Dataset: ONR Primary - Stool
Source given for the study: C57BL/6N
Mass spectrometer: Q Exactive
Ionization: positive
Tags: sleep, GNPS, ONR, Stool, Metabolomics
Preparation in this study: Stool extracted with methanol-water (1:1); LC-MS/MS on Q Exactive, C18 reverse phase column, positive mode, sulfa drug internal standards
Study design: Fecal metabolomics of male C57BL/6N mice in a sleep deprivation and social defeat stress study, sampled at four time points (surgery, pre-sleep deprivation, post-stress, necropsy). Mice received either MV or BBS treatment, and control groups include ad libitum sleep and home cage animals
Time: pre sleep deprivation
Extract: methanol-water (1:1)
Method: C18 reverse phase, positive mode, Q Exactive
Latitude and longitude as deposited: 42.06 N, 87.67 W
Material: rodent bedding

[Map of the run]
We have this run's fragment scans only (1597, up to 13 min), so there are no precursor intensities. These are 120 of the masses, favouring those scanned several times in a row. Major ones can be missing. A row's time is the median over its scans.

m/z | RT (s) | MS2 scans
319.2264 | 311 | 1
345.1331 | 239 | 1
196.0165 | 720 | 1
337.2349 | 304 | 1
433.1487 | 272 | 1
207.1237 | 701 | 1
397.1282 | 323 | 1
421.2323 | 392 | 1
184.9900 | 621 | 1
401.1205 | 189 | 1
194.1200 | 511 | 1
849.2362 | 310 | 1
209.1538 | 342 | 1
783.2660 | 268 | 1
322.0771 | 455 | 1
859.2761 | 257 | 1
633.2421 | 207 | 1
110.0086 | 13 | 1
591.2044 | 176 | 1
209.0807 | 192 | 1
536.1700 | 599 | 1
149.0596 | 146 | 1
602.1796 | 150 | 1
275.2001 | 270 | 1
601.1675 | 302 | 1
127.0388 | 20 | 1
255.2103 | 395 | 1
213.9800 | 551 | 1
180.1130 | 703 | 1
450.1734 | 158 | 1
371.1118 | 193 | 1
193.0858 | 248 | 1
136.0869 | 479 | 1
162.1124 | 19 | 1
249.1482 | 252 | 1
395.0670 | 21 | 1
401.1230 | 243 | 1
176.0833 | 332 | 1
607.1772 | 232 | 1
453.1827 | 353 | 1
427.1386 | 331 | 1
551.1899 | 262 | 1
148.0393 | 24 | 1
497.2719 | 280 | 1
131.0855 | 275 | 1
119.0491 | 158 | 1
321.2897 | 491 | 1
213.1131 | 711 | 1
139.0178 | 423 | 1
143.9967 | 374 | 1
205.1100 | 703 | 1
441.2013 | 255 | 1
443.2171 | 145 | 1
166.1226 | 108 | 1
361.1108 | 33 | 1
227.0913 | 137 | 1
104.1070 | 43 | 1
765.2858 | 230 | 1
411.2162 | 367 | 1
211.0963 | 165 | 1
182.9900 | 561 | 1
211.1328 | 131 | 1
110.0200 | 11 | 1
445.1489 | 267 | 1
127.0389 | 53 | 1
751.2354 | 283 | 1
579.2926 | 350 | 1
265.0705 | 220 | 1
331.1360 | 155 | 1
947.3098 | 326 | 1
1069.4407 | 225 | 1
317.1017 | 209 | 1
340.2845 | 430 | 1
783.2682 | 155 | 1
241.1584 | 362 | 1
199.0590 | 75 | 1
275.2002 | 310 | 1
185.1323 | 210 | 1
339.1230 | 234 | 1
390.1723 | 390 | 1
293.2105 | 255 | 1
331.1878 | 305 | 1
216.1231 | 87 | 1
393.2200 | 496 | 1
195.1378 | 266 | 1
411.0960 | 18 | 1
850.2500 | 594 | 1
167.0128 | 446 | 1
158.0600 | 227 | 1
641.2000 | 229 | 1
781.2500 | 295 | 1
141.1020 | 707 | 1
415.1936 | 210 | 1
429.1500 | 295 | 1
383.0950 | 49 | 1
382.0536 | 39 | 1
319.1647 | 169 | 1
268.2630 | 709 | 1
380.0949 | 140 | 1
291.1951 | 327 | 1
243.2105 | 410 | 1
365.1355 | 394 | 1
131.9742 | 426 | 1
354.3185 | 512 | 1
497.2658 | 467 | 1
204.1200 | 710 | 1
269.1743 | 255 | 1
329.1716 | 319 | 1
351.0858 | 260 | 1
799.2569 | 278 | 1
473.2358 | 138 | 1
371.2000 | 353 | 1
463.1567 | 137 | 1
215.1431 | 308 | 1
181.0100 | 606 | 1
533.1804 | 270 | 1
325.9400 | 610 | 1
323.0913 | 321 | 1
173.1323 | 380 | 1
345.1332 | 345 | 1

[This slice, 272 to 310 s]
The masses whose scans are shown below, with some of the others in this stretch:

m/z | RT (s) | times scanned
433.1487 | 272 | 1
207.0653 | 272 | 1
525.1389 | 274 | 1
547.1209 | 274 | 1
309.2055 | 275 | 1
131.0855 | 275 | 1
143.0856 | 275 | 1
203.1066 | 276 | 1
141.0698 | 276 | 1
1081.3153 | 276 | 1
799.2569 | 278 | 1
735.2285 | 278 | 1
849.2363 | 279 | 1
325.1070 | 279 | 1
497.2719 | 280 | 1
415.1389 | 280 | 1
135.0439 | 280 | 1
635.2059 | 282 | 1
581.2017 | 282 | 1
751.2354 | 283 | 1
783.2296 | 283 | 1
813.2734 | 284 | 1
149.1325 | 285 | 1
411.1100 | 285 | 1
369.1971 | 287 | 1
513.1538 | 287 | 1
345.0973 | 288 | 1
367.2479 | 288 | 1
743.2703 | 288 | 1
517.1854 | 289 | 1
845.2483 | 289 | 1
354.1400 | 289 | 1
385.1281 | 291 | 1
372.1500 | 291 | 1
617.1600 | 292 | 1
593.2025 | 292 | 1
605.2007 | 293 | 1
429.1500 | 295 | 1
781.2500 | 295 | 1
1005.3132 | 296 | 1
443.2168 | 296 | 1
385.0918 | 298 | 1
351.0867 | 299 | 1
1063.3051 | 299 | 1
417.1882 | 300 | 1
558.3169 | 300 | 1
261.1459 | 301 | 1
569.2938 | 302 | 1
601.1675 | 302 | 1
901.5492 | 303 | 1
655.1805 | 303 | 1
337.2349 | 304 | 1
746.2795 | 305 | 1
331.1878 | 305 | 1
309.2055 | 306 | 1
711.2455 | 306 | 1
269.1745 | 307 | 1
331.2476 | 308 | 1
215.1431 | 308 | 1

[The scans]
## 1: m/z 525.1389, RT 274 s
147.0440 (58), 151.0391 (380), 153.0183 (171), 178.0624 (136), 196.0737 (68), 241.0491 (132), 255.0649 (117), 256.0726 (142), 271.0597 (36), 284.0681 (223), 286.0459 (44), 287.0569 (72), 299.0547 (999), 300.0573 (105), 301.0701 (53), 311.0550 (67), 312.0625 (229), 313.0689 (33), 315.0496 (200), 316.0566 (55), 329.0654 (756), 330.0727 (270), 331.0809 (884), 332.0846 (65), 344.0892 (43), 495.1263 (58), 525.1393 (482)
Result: Likely formula C27H24O11 ([M+H]+, ion C27H25O11+).
Possible structures for C27H24O11 [M+H]+ (probability):
COc1cc(C(=O)C(CO)Oc2c(OC)cc(-c3cc(=O)c4c(O)cc(O)cc4o3)cc2OC)ccc1O (in silico), p=0.20
something else, p=0.80

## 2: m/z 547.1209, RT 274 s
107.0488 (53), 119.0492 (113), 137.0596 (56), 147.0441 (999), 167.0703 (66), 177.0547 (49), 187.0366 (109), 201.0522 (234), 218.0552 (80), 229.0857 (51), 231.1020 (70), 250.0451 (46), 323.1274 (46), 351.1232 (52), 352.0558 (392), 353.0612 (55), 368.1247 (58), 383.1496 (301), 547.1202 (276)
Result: Comes out with scan 1, and together they fit one molecule, C27H24O11, as [M+H]+ there and [M+Na]+ here. That would make the ion C27H24NaO11+.

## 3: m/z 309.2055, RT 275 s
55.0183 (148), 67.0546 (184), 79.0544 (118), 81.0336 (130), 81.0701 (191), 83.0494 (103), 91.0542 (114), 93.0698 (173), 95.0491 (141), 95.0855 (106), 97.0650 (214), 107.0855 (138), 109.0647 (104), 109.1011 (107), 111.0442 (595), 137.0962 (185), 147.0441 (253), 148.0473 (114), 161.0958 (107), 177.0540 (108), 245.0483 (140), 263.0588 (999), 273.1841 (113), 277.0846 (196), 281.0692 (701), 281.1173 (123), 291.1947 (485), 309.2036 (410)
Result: Losses from the precursor: H2O to 291.1947, 2 H2O to 273.1841. The ion is C18H29O4+.

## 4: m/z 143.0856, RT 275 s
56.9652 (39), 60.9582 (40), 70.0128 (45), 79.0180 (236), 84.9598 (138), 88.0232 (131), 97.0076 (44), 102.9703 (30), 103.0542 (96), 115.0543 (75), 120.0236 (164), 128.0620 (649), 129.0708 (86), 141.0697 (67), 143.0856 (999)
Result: Losses from the precursor: C2H4 to 115.0543. The ion is C11H11+. May be an in-source fragment.

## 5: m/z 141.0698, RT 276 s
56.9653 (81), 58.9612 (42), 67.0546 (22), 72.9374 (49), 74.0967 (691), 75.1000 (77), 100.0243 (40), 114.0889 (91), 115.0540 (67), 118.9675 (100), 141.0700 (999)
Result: Tentative composition C11H9+. May be an in-source fragment.

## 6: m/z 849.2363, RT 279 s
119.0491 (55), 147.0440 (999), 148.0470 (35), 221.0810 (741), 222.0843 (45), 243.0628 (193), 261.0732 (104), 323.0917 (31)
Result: Tentative composition C46H41O16+. This ion alone may not settle the call.

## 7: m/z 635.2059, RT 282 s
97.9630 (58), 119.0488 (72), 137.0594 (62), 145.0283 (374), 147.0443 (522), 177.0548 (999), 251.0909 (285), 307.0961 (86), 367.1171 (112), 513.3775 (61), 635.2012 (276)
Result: Tentative formulas, best first: C41H31O7+ 0.27.

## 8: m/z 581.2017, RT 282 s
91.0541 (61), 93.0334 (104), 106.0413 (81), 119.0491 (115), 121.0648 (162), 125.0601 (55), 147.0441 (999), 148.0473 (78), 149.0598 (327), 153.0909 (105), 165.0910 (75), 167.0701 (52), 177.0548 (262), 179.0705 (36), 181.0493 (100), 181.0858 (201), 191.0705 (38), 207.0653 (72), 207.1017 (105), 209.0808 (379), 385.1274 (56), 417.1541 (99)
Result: Tentative composition C31H33O11+.

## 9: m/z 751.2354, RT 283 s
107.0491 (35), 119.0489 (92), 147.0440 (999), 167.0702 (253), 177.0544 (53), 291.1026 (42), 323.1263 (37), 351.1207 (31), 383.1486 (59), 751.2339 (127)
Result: Tentative composition C40H40NaO13+.

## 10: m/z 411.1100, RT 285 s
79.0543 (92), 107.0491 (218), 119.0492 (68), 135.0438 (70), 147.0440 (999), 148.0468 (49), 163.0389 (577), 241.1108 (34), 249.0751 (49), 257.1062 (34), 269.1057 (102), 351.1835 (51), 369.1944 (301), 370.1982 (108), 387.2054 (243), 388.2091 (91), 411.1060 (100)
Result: Fragments with one fitting formula: 107.0491 C7H7O+, 79.0543 C6H7+.

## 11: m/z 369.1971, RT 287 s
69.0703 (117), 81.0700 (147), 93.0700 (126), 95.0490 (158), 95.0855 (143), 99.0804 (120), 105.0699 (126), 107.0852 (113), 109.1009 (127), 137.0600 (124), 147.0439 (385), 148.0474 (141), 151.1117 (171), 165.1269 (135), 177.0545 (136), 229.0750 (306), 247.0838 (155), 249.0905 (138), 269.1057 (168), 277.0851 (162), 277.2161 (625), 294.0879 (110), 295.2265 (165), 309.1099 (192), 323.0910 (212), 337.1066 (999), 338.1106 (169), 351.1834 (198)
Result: Fragments with one fitting formula: 151.1117 C10H15O+, 109.1009 C8H13+, 95.0855 C7H11+, 95.0490 C6H7O+, 81.0700 C6H9+.

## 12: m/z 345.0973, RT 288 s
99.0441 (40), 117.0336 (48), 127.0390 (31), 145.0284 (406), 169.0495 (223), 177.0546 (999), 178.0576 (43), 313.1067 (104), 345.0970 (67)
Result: Tentative composition C18H17O7+.
Possible structures for C18H16O7 [M+H]+ (probability):
COc1cc(C=CC(=O)Oc2ccc(C(=O)O)cc2OC)ccc1O, p=0.24
COC(=O)c1ccc(OC(=O)C=Cc2ccc(O)c(OC)c2)c(O)c1, p=0.12
something else, p=0.64

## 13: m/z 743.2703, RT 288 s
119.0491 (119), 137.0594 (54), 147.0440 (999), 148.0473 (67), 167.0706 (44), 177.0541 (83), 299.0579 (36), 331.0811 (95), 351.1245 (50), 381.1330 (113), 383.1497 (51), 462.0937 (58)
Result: Tentative composition C41H43O13+.

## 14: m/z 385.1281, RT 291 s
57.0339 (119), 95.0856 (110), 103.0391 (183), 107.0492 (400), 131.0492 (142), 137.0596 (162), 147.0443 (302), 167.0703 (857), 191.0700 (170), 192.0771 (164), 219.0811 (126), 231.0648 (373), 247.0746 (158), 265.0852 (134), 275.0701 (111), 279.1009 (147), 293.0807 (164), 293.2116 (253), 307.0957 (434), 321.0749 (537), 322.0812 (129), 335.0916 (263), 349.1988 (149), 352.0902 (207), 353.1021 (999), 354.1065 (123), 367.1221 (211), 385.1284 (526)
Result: Losses from the precursor: CH4O to 353.1021. Tentative composition C21H21O7+.

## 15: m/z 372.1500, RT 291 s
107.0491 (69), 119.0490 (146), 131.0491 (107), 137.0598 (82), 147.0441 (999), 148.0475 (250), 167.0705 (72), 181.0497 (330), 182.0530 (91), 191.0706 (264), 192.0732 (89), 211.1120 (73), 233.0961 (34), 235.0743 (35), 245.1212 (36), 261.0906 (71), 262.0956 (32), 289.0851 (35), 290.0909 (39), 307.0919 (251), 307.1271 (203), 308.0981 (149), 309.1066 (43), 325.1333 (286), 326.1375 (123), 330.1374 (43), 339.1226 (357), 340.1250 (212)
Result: Losses from the precursor: CH4O to 340.1250. Fragments with one fitting formula: 167.0705 C9H11O3+, 107.0491 C7H7O+.

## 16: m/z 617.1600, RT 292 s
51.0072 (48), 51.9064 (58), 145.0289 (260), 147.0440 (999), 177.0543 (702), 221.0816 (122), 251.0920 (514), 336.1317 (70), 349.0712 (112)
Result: Tentative formulas, best first: C28H29N2O14+ 0.28.

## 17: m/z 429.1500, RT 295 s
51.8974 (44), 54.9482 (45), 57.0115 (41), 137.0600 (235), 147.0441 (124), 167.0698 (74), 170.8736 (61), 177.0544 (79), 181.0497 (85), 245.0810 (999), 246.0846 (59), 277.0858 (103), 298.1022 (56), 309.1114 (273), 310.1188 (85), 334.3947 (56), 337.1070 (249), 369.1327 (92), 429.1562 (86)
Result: Fragments with one fitting formula: 137.0600 C8H9O2+. Tentative formulas, best first: C21H26NaO8+ 0.11.

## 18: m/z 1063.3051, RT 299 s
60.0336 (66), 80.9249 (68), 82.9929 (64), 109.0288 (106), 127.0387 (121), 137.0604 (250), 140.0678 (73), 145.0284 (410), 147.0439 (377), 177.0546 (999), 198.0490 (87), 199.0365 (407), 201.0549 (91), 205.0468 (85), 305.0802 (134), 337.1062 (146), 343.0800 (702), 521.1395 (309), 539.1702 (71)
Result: Fragments with one fitting formula: 127.0387 C6H7O3+, 109.0288 C6H5O2+.

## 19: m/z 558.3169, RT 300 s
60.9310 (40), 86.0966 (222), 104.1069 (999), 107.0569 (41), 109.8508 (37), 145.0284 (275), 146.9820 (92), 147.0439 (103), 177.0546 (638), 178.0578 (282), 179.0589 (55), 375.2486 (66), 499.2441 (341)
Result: Losses from the precursor: C3H9N to 499.2441. Likely formula C26H50NO8P ([M+Na]+, ion C26H50NNaO8P+). Likely class: Glycerophospholipids.

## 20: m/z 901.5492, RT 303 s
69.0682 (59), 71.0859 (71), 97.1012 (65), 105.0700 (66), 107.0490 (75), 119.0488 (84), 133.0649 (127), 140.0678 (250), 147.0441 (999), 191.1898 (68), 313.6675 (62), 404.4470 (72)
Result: Fragments with one fitting formula: 107.0490 C7H7O+, 105.0700 C8H9+, 97.1012 C7H13+, 71.0859 C5H11+.

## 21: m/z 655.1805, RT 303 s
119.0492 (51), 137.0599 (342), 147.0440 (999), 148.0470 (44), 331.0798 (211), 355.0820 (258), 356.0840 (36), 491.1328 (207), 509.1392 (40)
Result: Likely formula C36H30O12 ([M+H]+, ion C36H31O12+).

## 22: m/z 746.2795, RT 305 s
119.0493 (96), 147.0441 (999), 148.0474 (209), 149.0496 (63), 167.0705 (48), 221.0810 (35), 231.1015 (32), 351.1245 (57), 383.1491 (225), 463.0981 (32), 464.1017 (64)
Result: Likely formula C40H40O13 ([M+NH4]+, ion C40H44NO13+). A better scan would help confirm this.
Possible structures for C40H40O13 [M+NH4]+ (probability):
COc1cc(C2OC(c3cc(OC)c(O)c(OC)c3)C(COC(=O)C=Cc3ccc(O)cc3)C2COC(=O)C=Cc2ccc(O)cc2)cc(OC)c1O, p=0.26
COc1cc(C2OC(c3cc(OC)c(O)c(OC)c3)C(COC(=O)C=Cc3ccc(O)cc3)C2COC(=O)C=Cc2ccc(O)cc2)cc(CO)c1O, p=0.05
something else, p=0.69

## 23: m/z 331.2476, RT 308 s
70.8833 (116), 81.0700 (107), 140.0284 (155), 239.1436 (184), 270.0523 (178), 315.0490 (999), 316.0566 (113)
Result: Tentative composition C18H35O5+. A better scan would help confirm this.

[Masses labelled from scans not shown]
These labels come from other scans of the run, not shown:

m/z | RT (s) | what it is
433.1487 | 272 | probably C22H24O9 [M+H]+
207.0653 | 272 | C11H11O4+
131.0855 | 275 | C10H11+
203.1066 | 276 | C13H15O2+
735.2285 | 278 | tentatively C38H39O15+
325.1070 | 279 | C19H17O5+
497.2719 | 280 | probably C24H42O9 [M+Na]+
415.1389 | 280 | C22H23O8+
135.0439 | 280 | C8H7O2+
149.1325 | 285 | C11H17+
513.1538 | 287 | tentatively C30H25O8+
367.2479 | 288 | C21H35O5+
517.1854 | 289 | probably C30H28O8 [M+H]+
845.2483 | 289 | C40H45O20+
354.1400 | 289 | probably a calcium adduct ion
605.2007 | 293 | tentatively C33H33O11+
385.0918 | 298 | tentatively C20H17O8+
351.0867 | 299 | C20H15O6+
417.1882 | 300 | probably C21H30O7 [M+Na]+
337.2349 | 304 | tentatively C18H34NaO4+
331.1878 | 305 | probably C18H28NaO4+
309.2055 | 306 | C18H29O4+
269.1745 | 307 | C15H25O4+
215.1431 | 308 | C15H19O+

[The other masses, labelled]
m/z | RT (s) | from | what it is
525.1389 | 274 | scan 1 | probably C27H24O11 [M+H]+
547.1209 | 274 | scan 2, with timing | probably [M+Na]+ of the molecule that gives 525.1389 (C27H24O11)
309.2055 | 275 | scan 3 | C18H29O4+
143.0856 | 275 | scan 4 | probably C11H11+
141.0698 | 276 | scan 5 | tentatively C11H9+
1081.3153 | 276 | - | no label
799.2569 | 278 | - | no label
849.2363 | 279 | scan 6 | tentatively C46H41O16+
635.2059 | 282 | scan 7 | no label
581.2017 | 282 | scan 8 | tentatively C31H33O11+
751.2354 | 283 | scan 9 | tentatively C40H40NaO13+
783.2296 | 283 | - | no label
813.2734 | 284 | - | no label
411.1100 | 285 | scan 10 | no label
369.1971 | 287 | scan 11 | no label
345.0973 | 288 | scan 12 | tentatively C18H17O7+
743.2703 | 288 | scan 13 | tentatively C41H43O13+
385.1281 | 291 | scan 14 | tentatively C21H21O7+
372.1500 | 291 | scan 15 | no label
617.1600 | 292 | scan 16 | no label
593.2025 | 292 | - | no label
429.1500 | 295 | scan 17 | no label
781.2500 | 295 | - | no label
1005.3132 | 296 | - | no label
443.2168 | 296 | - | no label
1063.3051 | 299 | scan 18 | no label
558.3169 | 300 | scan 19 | probably C26H50NO8P [M+Na]+
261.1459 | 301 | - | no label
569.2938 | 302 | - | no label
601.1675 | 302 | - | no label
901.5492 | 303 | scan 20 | no label
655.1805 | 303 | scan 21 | probably C36H30O12 [M+H]+
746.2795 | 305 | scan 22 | probably C40H40O13 [M+NH4]+
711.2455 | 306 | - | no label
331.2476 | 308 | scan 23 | tentatively C18H35O5+

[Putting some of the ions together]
- At 274 s, 2 masses probably come from one molecule, C27H24O11: 525.1389 [M+H]+ and 547.1209 [M+Na]+.